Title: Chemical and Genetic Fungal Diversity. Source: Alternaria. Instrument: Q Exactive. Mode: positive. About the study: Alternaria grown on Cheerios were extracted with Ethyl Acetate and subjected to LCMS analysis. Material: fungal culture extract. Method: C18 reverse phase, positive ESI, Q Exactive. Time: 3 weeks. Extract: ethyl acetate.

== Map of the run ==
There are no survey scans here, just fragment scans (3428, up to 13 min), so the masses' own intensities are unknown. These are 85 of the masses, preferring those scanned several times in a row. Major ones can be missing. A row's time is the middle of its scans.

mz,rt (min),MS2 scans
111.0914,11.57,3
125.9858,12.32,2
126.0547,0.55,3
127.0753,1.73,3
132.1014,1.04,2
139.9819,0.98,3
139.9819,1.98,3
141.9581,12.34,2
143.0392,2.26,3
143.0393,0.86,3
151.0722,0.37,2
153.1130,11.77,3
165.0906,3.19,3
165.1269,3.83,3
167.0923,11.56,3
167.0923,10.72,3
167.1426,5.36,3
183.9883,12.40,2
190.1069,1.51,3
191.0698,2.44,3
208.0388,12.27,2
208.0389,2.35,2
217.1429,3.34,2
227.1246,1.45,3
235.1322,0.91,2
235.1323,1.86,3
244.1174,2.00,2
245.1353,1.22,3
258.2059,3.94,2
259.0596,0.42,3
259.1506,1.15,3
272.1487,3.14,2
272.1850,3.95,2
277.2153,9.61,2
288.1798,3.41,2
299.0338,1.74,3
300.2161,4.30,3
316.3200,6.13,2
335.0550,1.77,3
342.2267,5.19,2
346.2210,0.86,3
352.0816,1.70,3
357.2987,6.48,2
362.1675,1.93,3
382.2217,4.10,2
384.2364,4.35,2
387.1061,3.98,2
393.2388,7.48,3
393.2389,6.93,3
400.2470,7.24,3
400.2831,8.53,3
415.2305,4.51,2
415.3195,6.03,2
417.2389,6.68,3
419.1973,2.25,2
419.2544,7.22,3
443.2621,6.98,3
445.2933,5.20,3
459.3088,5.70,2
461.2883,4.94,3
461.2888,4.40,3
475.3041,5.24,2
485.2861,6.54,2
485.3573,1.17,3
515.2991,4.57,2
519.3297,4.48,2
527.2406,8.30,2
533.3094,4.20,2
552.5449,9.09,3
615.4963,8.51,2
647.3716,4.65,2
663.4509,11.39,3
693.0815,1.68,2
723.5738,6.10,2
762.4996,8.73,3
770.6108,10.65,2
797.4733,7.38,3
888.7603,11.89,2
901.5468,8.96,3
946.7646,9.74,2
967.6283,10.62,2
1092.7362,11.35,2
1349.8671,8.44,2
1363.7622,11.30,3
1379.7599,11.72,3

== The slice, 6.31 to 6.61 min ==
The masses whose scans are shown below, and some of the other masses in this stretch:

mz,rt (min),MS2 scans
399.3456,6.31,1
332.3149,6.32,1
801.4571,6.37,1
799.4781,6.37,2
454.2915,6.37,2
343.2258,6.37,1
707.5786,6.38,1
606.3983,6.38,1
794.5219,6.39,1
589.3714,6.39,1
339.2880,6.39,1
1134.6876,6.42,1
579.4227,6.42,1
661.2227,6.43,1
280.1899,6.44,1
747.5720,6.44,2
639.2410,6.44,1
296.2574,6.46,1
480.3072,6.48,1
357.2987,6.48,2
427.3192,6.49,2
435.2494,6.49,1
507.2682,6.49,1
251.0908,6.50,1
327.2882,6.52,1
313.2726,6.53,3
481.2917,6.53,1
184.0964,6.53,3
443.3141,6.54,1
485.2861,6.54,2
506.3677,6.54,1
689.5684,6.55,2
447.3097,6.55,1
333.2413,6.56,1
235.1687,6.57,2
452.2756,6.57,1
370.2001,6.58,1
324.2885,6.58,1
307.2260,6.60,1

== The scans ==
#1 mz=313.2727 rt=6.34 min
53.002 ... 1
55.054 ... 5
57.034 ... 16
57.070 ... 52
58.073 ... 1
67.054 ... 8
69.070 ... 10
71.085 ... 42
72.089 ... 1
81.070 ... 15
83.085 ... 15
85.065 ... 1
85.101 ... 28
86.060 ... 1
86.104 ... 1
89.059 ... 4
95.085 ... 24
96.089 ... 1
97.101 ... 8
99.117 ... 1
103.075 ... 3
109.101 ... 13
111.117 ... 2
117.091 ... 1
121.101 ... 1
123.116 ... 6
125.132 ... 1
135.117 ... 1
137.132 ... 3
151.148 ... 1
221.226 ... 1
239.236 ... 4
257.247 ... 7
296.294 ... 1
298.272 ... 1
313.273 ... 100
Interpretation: The ion is C19H37O3+. Estimated probability 1.00. Likely class: Glycerolipids. Possibly formed in the source.
Peaks: 313.273 C19H37O3+ (precursor) | 257.247 C16H33O2+ | 239.236 C16H31O+ | 137.132 C10H17+ | 109.101 C8H13+ | 103.075 C5H11O2+ | 97.101 C7H13+ | 95.085 C7H11+ | 85.101 C6H13+ | 83.085 C6H11+ | 81.070 C6H9+ | 71.085 C5H11+ | 69.070 C5H9+ | 67.054 C5H7+ | 57.070 C4H9+ | 57.034 C3H5O+ | 55.054 C4H7+

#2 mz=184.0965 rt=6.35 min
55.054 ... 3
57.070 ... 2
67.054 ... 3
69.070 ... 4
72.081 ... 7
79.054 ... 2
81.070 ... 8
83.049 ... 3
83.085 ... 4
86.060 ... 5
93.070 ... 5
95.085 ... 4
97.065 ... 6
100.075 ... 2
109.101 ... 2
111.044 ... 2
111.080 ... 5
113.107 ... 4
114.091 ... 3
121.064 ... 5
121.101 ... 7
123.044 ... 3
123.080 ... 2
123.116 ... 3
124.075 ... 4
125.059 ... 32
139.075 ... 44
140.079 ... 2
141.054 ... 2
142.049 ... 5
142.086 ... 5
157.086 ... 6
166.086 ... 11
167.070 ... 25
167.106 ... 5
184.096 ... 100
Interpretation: Ion C9H14NO3+, likely [M+H]+ of C9H13NO3; structure open. Estimated probability 0.92.
Candidates for C9H13NO3 [M+H]+, with the chance of each: 3-Aipta, CC(=O)C1=C(O)C(C(C)C)NC1=O, p=0.20 | not listed, p=0.80
Peaks: 184.096 C9H14NO3+ (precursor) | 167.070 C9H11O3+ | 166.086 C9H12NO2+ | 157.086 C8H13O3+ | 142.086 C7H12NO2+ | 142.049 C6H8NO3+ | 141.054 C7H9O3+ | 139.075 C8H11O2+ | 125.059 C7H9O2+ | 124.075 C7H10NO+ | 123.080 C8H11O+ | 123.044 C7H7O2+ | 121.064 C8H9O+ | 114.091 C6H12NO+ | 111.080 C7H11O+ | 111.044 C6H7O2+ | 109.101 C8H13+ | 100.075 C5H10NO+ | 97.065 C6H9O+ | 95.085 C7H11+ | 93.070 C7H9+ | 86.060 C4H8NO+ | 83.085 C6H11+ | 83.049 C5H7O+ | 81.070 C6H9+ | 79.054 C6H7+ | 72.081 C4H10N+ | 69.070 C5H9+ | 67.054 C5H7+ | 57.070 C4H9+ | 55.054 C4H7+

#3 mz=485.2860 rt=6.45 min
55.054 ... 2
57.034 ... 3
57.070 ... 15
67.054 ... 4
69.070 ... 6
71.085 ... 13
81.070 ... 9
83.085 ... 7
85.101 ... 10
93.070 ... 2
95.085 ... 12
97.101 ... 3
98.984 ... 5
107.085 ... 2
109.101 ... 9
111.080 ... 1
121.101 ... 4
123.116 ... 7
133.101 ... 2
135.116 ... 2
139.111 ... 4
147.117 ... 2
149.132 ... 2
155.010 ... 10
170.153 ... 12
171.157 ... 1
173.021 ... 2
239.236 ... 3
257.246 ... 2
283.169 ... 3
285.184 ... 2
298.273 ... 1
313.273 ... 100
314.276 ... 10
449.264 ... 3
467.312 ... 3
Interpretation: A weak lead: LPG 16:0, C22H45O9P, [M+H]+. Estimated probability 0.65.
Peaks: 313.273 C19H37O3+ | 155.010 C3H8O5P+ | 109.101 C8H13+ | 98.984 H4O4P+ | 95.085 C7H11+ | 85.101 C6H13+ | 83.085 C6H11+ | 81.070 C6H9+ | 71.085 C5H11+ | 69.070 C5H9+ | 57.070 C4H9+

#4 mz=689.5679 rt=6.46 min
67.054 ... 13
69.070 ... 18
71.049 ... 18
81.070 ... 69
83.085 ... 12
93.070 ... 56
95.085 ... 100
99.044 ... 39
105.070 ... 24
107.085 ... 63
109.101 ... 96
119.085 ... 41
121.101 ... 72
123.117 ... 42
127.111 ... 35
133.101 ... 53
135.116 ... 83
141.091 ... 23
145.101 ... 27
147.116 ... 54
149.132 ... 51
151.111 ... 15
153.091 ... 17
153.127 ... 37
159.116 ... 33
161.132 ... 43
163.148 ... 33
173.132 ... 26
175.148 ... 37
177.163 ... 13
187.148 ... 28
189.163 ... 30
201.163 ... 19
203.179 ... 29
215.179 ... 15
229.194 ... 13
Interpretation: Tentative formulas, best first: C43H77O6+ 0.58. If right, neutral C43H76O6, [M+H]+. Under C43H77O6+: assigned ions: 229.194 C17H25+, 215.179 C16H23+, 203.179 C15H23+, 201.163 C15H21+, 189.163 C14H21+, 187.148 C14H19+, 177.163 C13H21+, 175.148 C13H19+, 173.132 C13H17+, 163.148 C12H19+, 161.132 C12H17+, 159.116 C12H15+, 153.127 C10H17O+, 153.091 C9H13O2+, 151.111 C10H15O+, 149.132 C11H17+, 147.116 C11H15+, 145.101 C11H13+, 141.091 C8H13O2+, 135.116 C10H15+, 133.101 C10H13+, 127.111 C8H15O+, 119.085 C9H11+, 109.101 C8H13+, 107.085 C8H11+, 105.070 C8H9+, 99.044 C5H7O2+, 95.085 C7H11+, 93.070 C7H9+, 83.085 C6H11+, 81.070 C6H9+, 71.049 C4H7O+, 69.070 C5H9+, 67.054 C5H7+. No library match.

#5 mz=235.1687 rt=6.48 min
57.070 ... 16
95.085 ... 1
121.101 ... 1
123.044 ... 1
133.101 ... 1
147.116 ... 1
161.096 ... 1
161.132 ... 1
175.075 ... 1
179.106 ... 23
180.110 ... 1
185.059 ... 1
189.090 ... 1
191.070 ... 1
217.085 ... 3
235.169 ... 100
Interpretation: [M+H]+ of C15H22O2, probably 3,5-Ditert-butyl-4-hydroxybenzaldehyde, CC(C)(C)c1cc(C=O)cc(C(C)(C)C)c1O. Estimated probability 0.86.
Candidates for C15H22O2 [M+H]+, with the chance of each: 3,5-Ditert-butyl-4-hydroxybenzaldehyde, CC(C)(C)c1cc(C=O)cc(C(C)(C)C)c1O, p=0.86 | 3,5-Di-tert-butylsalicylaldehyde, CC(C)(C)c1cc(C=O)c(O)c(C(C)(C)C)c1, p=0.06 | not listed, p=0.08
Peaks: 235.169 C15H23O2+ (precursor) | 179.106 C11H15O2+ from *c1cc(C=O)cc(C(C)(C)C)c1O | 161.132 C12H17+ | 147.116 C11H15+ | 123.044 C7H7O2+ | 57.070 C4H9+ from *C(C)(C)C

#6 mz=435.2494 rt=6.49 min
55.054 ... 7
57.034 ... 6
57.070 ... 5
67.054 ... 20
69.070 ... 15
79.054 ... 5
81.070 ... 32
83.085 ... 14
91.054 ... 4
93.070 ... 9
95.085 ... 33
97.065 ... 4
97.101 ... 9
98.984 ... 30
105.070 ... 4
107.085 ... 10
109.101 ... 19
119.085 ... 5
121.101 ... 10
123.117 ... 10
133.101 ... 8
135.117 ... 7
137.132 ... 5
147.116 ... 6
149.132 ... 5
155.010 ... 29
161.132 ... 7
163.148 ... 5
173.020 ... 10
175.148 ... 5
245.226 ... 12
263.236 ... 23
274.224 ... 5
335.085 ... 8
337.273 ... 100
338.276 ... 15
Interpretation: A weak lead: LPA 18:2, C21H39O7P, [M+H]+. Estimated probability 0.51.
Peaks: 337.273 C21H37O3+ | 263.236 C18H31O+ | 245.226 C18H29+ | 175.148 C13H19+ | 173.020 C3H10O6P+ | 163.148 C12H19+ | 161.132 C12H17+ | 155.010 C3H8O5P+ | 149.132 C11H17+ | 147.116 C11H15+ | 137.132 C10H17+ | 135.117 C10H15+ | 133.101 C10H13+ | 119.085 C9H11+ | 109.101 C8H13+ | 107.085 C8H11+ | 98.984 H4O4P+ | 97.101 C7H13+ | 95.085 C7H11+ | 93.070 C7H9+ | 83.085 C6H11+ | 81.070 C6H9+ | 79.054 C6H7+ | 69.070 C5H9+ | 67.054 C5H7+ | 57.070 C4H9+ | 57.034 C3H5O+ | 55.054 C4H7+

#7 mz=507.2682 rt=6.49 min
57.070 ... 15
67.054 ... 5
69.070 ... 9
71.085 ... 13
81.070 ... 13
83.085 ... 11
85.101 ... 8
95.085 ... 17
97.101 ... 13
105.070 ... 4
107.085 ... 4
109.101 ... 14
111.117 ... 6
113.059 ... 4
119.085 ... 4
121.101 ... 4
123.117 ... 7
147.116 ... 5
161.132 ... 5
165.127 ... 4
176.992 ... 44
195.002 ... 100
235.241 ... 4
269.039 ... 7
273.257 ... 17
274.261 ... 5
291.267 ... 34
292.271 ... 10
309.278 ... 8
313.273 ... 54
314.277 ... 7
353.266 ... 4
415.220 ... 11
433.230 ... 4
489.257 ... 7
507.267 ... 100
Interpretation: Comes out with scan 3, and the two masses fit one molecule, C22H45O9P, as [M+H]+ there and [M+Na]+ here. Likely the lipid LPG 16:0 (C22H45O9P, [M+Na]+). Estimated probability 0.84.
Peaks: 507.267 C22H45NaO9P+ (precursor) | 489.257 C22H43NaO8P+ | 415.220 C19H37NaO6P+ | 353.266 C19H38NaO4+ | 313.273 C19H37O3+ | 309.278 C20H37O2+ | 291.267 C20H35O+ | 273.257 C20H33+ | 269.039 C6H15NaO8P+ | 235.241 C17H31+ | 195.002 C3H9NaO6P+ | 176.992 C3H7NaO5P+ | 161.132 C12H17+ | 147.116 C11H15+ | 119.085 C9H11+ | 111.117 C8H15+ | 109.101 C8H13+ | 107.085 C8H11+ | 97.101 C7H13+ | 95.085 C7H11+ | 85.101 C6H13+ | 83.085 C6H11+ | 81.070 C6H9+ | 71.085 C5H11+ | 69.070 C5H9+ | 67.054 C5H7+ | 57.070 C4H9+

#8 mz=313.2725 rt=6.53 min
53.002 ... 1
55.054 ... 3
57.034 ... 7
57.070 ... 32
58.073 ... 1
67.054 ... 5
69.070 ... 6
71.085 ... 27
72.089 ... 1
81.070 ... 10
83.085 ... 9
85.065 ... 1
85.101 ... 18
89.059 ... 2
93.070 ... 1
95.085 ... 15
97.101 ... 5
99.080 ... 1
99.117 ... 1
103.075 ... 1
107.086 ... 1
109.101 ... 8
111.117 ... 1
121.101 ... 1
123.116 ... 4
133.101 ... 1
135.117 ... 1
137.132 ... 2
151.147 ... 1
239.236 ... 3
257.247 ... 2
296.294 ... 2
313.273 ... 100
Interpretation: The ion is C19H37O3+. Estimated probability 1.00. Likely class: Glycerolipids.
Peaks: 313.273 C19H37O3+ (precursor) | 257.247 C16H33O2+ | 239.236 C16H31O+ | 137.132 C10H17+ | 111.117 C8H15+ | 109.101 C8H13+ | 97.101 C7H13+ | 95.085 C7H11+ | 85.101 C6H13+ | 83.085 C6H11+ | 81.070 C6H9+ | 71.085 C5H11+ | 69.070 C5H9+ | 67.054 C5H7+ | 57.070 C4H9+ | 57.034 C3H5O+ | 55.054 C4H7+

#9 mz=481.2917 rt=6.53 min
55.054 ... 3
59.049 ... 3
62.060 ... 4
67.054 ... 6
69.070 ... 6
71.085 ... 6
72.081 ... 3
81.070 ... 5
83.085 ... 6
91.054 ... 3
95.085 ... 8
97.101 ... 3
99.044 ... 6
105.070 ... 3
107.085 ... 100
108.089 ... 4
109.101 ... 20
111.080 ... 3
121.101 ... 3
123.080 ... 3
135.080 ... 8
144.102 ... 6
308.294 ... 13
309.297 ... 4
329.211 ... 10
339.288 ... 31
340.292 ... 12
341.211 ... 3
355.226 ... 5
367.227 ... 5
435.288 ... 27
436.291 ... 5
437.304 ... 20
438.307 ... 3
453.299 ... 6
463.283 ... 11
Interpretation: Tentative formulas, best first: C30H41O5+ 0.71. Under C30H41O5+: assigned ions: 463.283 C30H39O4+, 453.299 C29H41O4+, 437.304 C29H41O3+, 435.288 C29H39O3+, 355.226 C23H31O3+, 329.211 C21H29O3+, 135.080 C9H11O+, 109.101 C8H13+, 107.085 C8H11+, 99.044 C5H7O2+, 95.085 C7H11+, 83.085 C6H11+, 81.070 C6H9+, 71.085 C5H11+, 69.070 C5H9+, 67.054 C5H7+. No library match.

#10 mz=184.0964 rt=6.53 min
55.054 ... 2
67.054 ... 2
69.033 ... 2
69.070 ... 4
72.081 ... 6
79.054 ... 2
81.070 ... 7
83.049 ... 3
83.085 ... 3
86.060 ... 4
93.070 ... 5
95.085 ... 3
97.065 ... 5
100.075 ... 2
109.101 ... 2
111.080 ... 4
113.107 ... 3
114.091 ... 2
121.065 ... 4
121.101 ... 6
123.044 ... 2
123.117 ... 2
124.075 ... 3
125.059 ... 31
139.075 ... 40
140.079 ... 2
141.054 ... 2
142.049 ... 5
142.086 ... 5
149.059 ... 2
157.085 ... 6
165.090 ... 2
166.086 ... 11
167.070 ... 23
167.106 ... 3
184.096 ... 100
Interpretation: The ion is C9H14NO3+. Estimated probability 1.00.
Peaks: 184.096 C9H14NO3+ (precursor) | 167.070 C9H11O3+ | 166.086 C9H12NO2+ | 157.085 C8H13O3+ | 149.059 C9H9O2+ | 142.086 C7H12NO2+ | 142.049 C6H8NO3+ | 141.054 C7H9O3+ | 139.075 C8H11O2+ | 125.059 C7H9O2+ | 124.075 C7H10NO+ | 123.044 C7H7O2+ | 121.065 C8H9O+ | 114.091 C6H12NO+ | 111.080 C7H11O+ | 109.101 C8H13+ | 100.075 C5H10NO+ | 97.065 C6H9O+ | 95.085 C7H11+ | 93.070 C7H9+ | 86.060 C4H8NO+ | 83.085 C6H11+ | 83.049 C5H7O+ | 81.070 C6H9+ | 79.054 C6H7+ | 72.081 C4H10N+ | 69.070 C5H9+ | 69.033 C4H5O+ | 67.054 C5H7+ | 55.054 C4H7+

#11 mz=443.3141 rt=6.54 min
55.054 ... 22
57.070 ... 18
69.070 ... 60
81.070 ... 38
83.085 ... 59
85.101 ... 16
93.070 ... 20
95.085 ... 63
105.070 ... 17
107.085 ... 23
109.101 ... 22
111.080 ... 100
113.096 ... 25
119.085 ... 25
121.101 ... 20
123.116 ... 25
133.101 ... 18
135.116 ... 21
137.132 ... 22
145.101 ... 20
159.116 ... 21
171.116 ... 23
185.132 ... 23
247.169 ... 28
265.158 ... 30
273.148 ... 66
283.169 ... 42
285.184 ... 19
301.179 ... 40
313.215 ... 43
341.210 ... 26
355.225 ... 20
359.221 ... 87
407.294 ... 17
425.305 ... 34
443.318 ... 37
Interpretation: The ion is C28H43O4+. Estimated probability 0.99.
Peaks: 443.318 C28H43O4+ (precursor) | 425.305 C28H41O3+ | 407.294 C28H39O2+ | 359.221 C22H31O4+ | 355.225 C23H31O3+ | 341.210 C22H29O3+ | 313.215 C21H29O2+ | 301.179 C19H25O3+ | 285.184 C19H25O2+ | 283.169 C19H23O2+ | 273.148 C17H21O3+ | 247.169 C16H23O2+ | 185.132 C14H17+ | 171.116 C13H15+ | 159.116 C12H15+ | 145.101 C11H13+ | 137.132 C10H17+ | 135.116 C10H15+ | 133.101 C10H13+ | 119.085 C9H11+ | 113.096 C7H13O+ | 111.080 C7H11O+ | 109.101 C8H13+ | 107.085 C8H11+ | 105.070 C8H9+ | 95.085 C7H11+ | 93.070 C7H9+ | 85.101 C6H13+ | 83.085 C6H11+ | 81.070 C6H9+ | 69.070 C5H9+ | 57.070 C4H9+ | 55.054 C4H7+

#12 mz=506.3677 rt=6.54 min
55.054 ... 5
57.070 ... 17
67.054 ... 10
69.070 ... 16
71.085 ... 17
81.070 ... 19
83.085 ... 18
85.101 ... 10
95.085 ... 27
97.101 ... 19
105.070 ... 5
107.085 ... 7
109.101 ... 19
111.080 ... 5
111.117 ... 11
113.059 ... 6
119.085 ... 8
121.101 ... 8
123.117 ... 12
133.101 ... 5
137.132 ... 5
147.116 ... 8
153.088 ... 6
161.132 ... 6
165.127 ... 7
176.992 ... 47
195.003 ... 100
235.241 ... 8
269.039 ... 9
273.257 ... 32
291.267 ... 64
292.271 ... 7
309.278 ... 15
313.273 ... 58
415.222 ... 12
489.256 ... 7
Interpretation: Small ions: 165.127 C11H17O+, 161.132 C12H17+, 147.116 C11H15+, 137.132 C10H17+, 133.101 C10H13+, 119.085 C9H11+, 113.059 C6H9O2+, 111.117 C8H15+, 111.080 C7H11O+, 109.101 C8H13+, 107.085 C8H11+, 105.070 C8H9+, 97.101 C7H13+, 95.085 C7H11+, 85.101 C6H13+, 83.085 C6H11+, 81.070 C6H9+, 71.085 C5H11+, 69.070 C5H9+, 67.054 C5H7+, 57.070 C4H9+, 55.054 C4H7+. No confident formula. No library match.

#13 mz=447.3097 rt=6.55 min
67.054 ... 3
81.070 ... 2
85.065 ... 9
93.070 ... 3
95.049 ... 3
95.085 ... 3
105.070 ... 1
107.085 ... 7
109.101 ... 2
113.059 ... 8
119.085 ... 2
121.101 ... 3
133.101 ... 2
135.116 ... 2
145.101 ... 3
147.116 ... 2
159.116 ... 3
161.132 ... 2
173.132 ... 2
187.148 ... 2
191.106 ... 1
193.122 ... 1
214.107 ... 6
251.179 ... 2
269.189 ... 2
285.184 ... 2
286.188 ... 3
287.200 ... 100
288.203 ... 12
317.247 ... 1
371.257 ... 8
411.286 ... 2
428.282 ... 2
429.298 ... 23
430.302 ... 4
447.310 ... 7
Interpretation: The ion is C27H43O5+. Estimated probability 1.00.
Peaks: 447.310 C27H43O5+ (precursor) | 429.298 C27H41O4+ | 371.257 C24H35O3+ | 287.200 C19H27O2+ | 113.059 C6H9O2+ | 107.085 C8H11+ | 85.065 C5H9O+

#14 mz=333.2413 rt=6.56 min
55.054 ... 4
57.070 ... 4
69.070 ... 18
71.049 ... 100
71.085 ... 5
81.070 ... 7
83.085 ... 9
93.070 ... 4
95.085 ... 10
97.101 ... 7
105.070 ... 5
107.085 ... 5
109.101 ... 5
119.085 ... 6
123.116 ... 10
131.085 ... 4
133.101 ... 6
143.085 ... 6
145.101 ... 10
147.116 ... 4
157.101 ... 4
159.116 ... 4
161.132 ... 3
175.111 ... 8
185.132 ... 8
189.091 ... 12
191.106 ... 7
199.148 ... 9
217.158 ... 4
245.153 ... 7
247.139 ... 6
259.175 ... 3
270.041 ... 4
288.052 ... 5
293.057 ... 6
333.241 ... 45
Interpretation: The ion is C21H33O3+. Estimated probability 1.00.
Peaks: 333.241 C21H33O3+ (precursor) | 245.153 C16H21O2+ | 199.148 C15H19+ | 191.106 C12H15O2+ | 189.091 C12H13O2+ | 185.132 C14H17+ | 175.111 C12H15O+ | 159.116 C12H15+ | 157.101 C12H13+ | 147.116 C11H15+ | 145.101 C11H13+ | 143.085 C11H11+ | 133.101 C10H13+ | 131.085 C10H11+ | 119.085 C9H11+ | 109.101 C8H13+ | 107.085 C8H11+ | 105.070 C8H9+ | 97.101 C7H13+ | 95.085 C7H11+ | 93.070 C7H9+ | 83.085 C6H11+ | 81.070 C6H9+ | 71.085 C5H11+ | 71.049 C4H7O+ | 69.070 C5H9+ | 57.070 C4H9+ | 55.054 C4H7+

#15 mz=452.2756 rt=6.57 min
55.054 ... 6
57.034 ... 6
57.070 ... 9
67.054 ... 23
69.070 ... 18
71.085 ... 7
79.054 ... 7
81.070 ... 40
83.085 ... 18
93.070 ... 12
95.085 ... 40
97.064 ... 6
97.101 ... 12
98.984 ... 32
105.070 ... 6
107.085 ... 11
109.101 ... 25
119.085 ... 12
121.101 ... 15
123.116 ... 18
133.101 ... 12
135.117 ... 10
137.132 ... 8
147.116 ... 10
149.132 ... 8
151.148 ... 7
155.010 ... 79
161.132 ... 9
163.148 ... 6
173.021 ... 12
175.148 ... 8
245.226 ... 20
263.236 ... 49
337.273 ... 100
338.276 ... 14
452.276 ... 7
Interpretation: Comes out with scan 6, and the two masses fit one molecule, C21H39O7P, as [M+H]+ there and [M+NH4]+ here. The ion is then C21H43NO7P+.
Peaks: 452.276 C21H43NO7P+ (precursor) | 263.236 C18H31O+ | 245.226 C18H29+ | 175.148 C13H19+ | 173.021 C3H10O6P+ | 163.148 C12H19+ | 161.132 C12H17+ | 155.010 C3H8O5P+ | 151.148 C11H19+ | 149.132 C11H17+ | 147.116 C11H15+ | 137.132 C10H17+ | 135.117 C10H15+ | 133.101 C10H13+ | 119.085 C9H11+ | 109.101 C8H13+ | 107.085 C8H11+ | 105.070 C8H9+ | 98.984 H4O4P+ | 97.101 C7H13+ | 97.064 C6H9O+ | 95.085 C7H11+ | 93.070 C7H9+ | 83.085 C6H11+ | 81.070 C6H9+ | 79.054 C6H7+ | 71.085 C5H11+ | 69.070 C5H9+ | 67.054 C5H7+ | 57.070 C4H9+ | 57.034 C3H5O+ | 55.054 C4H7+

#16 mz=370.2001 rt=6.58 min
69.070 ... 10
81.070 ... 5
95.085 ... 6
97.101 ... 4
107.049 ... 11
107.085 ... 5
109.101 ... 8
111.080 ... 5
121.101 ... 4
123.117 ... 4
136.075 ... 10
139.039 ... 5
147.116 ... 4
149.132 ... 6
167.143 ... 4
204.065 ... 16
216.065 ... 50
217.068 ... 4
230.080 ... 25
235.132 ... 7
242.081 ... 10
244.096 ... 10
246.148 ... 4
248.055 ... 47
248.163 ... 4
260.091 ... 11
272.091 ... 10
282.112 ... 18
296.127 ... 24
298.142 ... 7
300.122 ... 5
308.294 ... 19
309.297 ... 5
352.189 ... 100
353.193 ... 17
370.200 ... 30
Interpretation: The ion is C22H28NO4+. Estimated probability 1.00.
Peaks: 370.200 C22H28NO4+ (precursor) | 352.189 C22H26NO3+ | 300.122 C17H18NO4+ | 298.142 C18H20NO3+ | 296.127 C18H18NO3+ | 282.112 C17H16NO3+ | 272.091 C15H14NO4+ | 260.091 C14H14NO4+ | 248.163 C15H22NO2+ | 244.096 C14H14NO3+ | 242.081 C14H12NO3+ | 235.132 C14H19O3+ | 230.080 C13H12NO3+ | 216.065 C12H10NO3+ | 204.065 C11H10NO3+ | 149.132 C11H17+ | 147.116 C11H15+ | 139.039 C7H7O3+ | 136.075 C8H10NO+ | 111.080 C7H11O+ | 109.101 C8H13+ | 107.085 C8H11+ | 107.049 C7H7O+ | 97.101 C7H13+ | 95.085 C7H11+ | 81.070 C6H9+ | 69.070 C5H9+

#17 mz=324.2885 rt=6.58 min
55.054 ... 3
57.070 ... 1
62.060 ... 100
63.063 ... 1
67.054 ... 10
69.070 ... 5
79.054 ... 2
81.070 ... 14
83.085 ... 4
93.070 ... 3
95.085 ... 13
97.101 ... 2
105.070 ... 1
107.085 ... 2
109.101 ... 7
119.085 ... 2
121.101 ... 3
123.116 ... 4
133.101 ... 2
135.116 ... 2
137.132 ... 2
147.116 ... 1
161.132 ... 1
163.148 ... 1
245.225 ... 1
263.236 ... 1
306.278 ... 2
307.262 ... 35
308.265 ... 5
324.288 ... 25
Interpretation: Lipid NAE 18:2 (C20H37NO2, [M+H]+); chains and positions are not fixed. Estimated probability 0.96.
Peaks: 324.288 C20H38NO2+ (precursor) | 307.262 C20H35O2+ | 109.101 C8H13+ | 95.085 C7H11+ | 81.070 C6H9+ | 69.070 C5H9+ | 67.054 C5H7+ | 62.060 C2H8NO+

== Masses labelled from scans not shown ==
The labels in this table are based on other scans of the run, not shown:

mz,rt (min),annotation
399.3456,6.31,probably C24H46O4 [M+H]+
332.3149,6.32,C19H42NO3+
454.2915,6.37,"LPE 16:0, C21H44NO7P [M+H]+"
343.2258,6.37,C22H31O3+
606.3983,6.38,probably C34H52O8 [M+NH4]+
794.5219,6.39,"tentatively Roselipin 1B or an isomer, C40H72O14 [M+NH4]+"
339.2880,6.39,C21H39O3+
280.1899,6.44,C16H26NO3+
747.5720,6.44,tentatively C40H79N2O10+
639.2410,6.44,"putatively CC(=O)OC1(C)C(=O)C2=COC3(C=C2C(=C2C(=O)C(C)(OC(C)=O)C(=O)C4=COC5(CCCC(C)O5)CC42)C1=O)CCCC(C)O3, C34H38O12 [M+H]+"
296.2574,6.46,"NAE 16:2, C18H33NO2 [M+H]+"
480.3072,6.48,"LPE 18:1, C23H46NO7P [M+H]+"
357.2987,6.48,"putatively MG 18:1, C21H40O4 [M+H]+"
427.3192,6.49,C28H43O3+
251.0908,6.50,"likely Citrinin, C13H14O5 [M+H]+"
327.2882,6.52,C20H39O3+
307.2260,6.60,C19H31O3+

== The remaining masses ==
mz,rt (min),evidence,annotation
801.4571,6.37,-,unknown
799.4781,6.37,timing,probably [M+Na]+ of the molecule that gives 794.5219 (tentatively Roselipin 1B or an isomer)
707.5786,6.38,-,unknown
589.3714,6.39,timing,probably [M+H]+ of the molecule that gives 606.3983 (C34H52O8)
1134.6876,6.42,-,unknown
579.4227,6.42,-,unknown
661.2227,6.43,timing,probably [M+Na]+ of the molecule that gives 639.2410 (C34H38O12)
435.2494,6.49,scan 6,"tentatively LPA 18:2, C21H39O7P [M+H]+"
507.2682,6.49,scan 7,"likely LPG 16:0, C22H45O9P [M+Na]+"
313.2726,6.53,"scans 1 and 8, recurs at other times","C19H37O3+ (perhaps background, or a peak's tail)"
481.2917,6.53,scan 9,unknown
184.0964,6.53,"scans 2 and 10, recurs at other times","probably C9H13NO3 [M+H]+ (perhaps background, or a peak's tail)"
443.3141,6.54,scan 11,C28H43O4+
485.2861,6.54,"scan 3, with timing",probably [M+H]+ of the molecule that gives 507.2682 (likely LPG 16:0)
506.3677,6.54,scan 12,unknown
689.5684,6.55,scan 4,unknown
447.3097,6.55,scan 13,C27H43O5+
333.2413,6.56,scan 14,C21H33O3+
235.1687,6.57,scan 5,"likely 3,5-Ditert-butyl-4-hydroxybenzaldehyde, C15H22O2 [M+H]+, usually a lab contaminant"
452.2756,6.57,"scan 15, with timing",probably [M+NH4]+ of the molecule that gives 435.2494 (tentatively LPA 18:2)
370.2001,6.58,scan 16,C22H28NO4+
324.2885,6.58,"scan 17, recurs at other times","NAE 18:2, C20H37NO2 [M+H]+ (perhaps background, or a peak's tail)"

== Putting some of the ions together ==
- At 6.38 min, 2 masses probably come from one molecule, C34H52O8: 606.3983 [M+NH4]+ and 589.3714 [M+H]+.
- At 6.39 min, 2 masses probably come from one molecule, tentatively Roselipin 1B or an isomer (C40H72O14): 794.5219 [M+NH4]+ and 799.4781 [M+Na]+.
- At 6.44 min, 2 masses probably come from one molecule, putatively CC(=O)OC1(C)C(=O)C2=COC3(C=C2C(=C2C(=O)C(C)(OC(C)=O)C(=O)C4=COC5(CCCC(C)O5)CC42)C1=O)CCCC(C)O3 (C34H38O12): 639.2410 [M+H]+ and 661.2227 [M+Na]+.
- At 6.49 min, 2 masses probably come from one molecule, tentatively LPA 18:2 (C21H39O7P): 435.2494 [M+H]+ and 452.2756 [M+NH4]+.
- At 6.49 min, 2 masses probably come from one molecule, likely LPG 16:0 (C22H45O9P): 507.2682 [M+Na]+ and 485.2861 [M+H]+.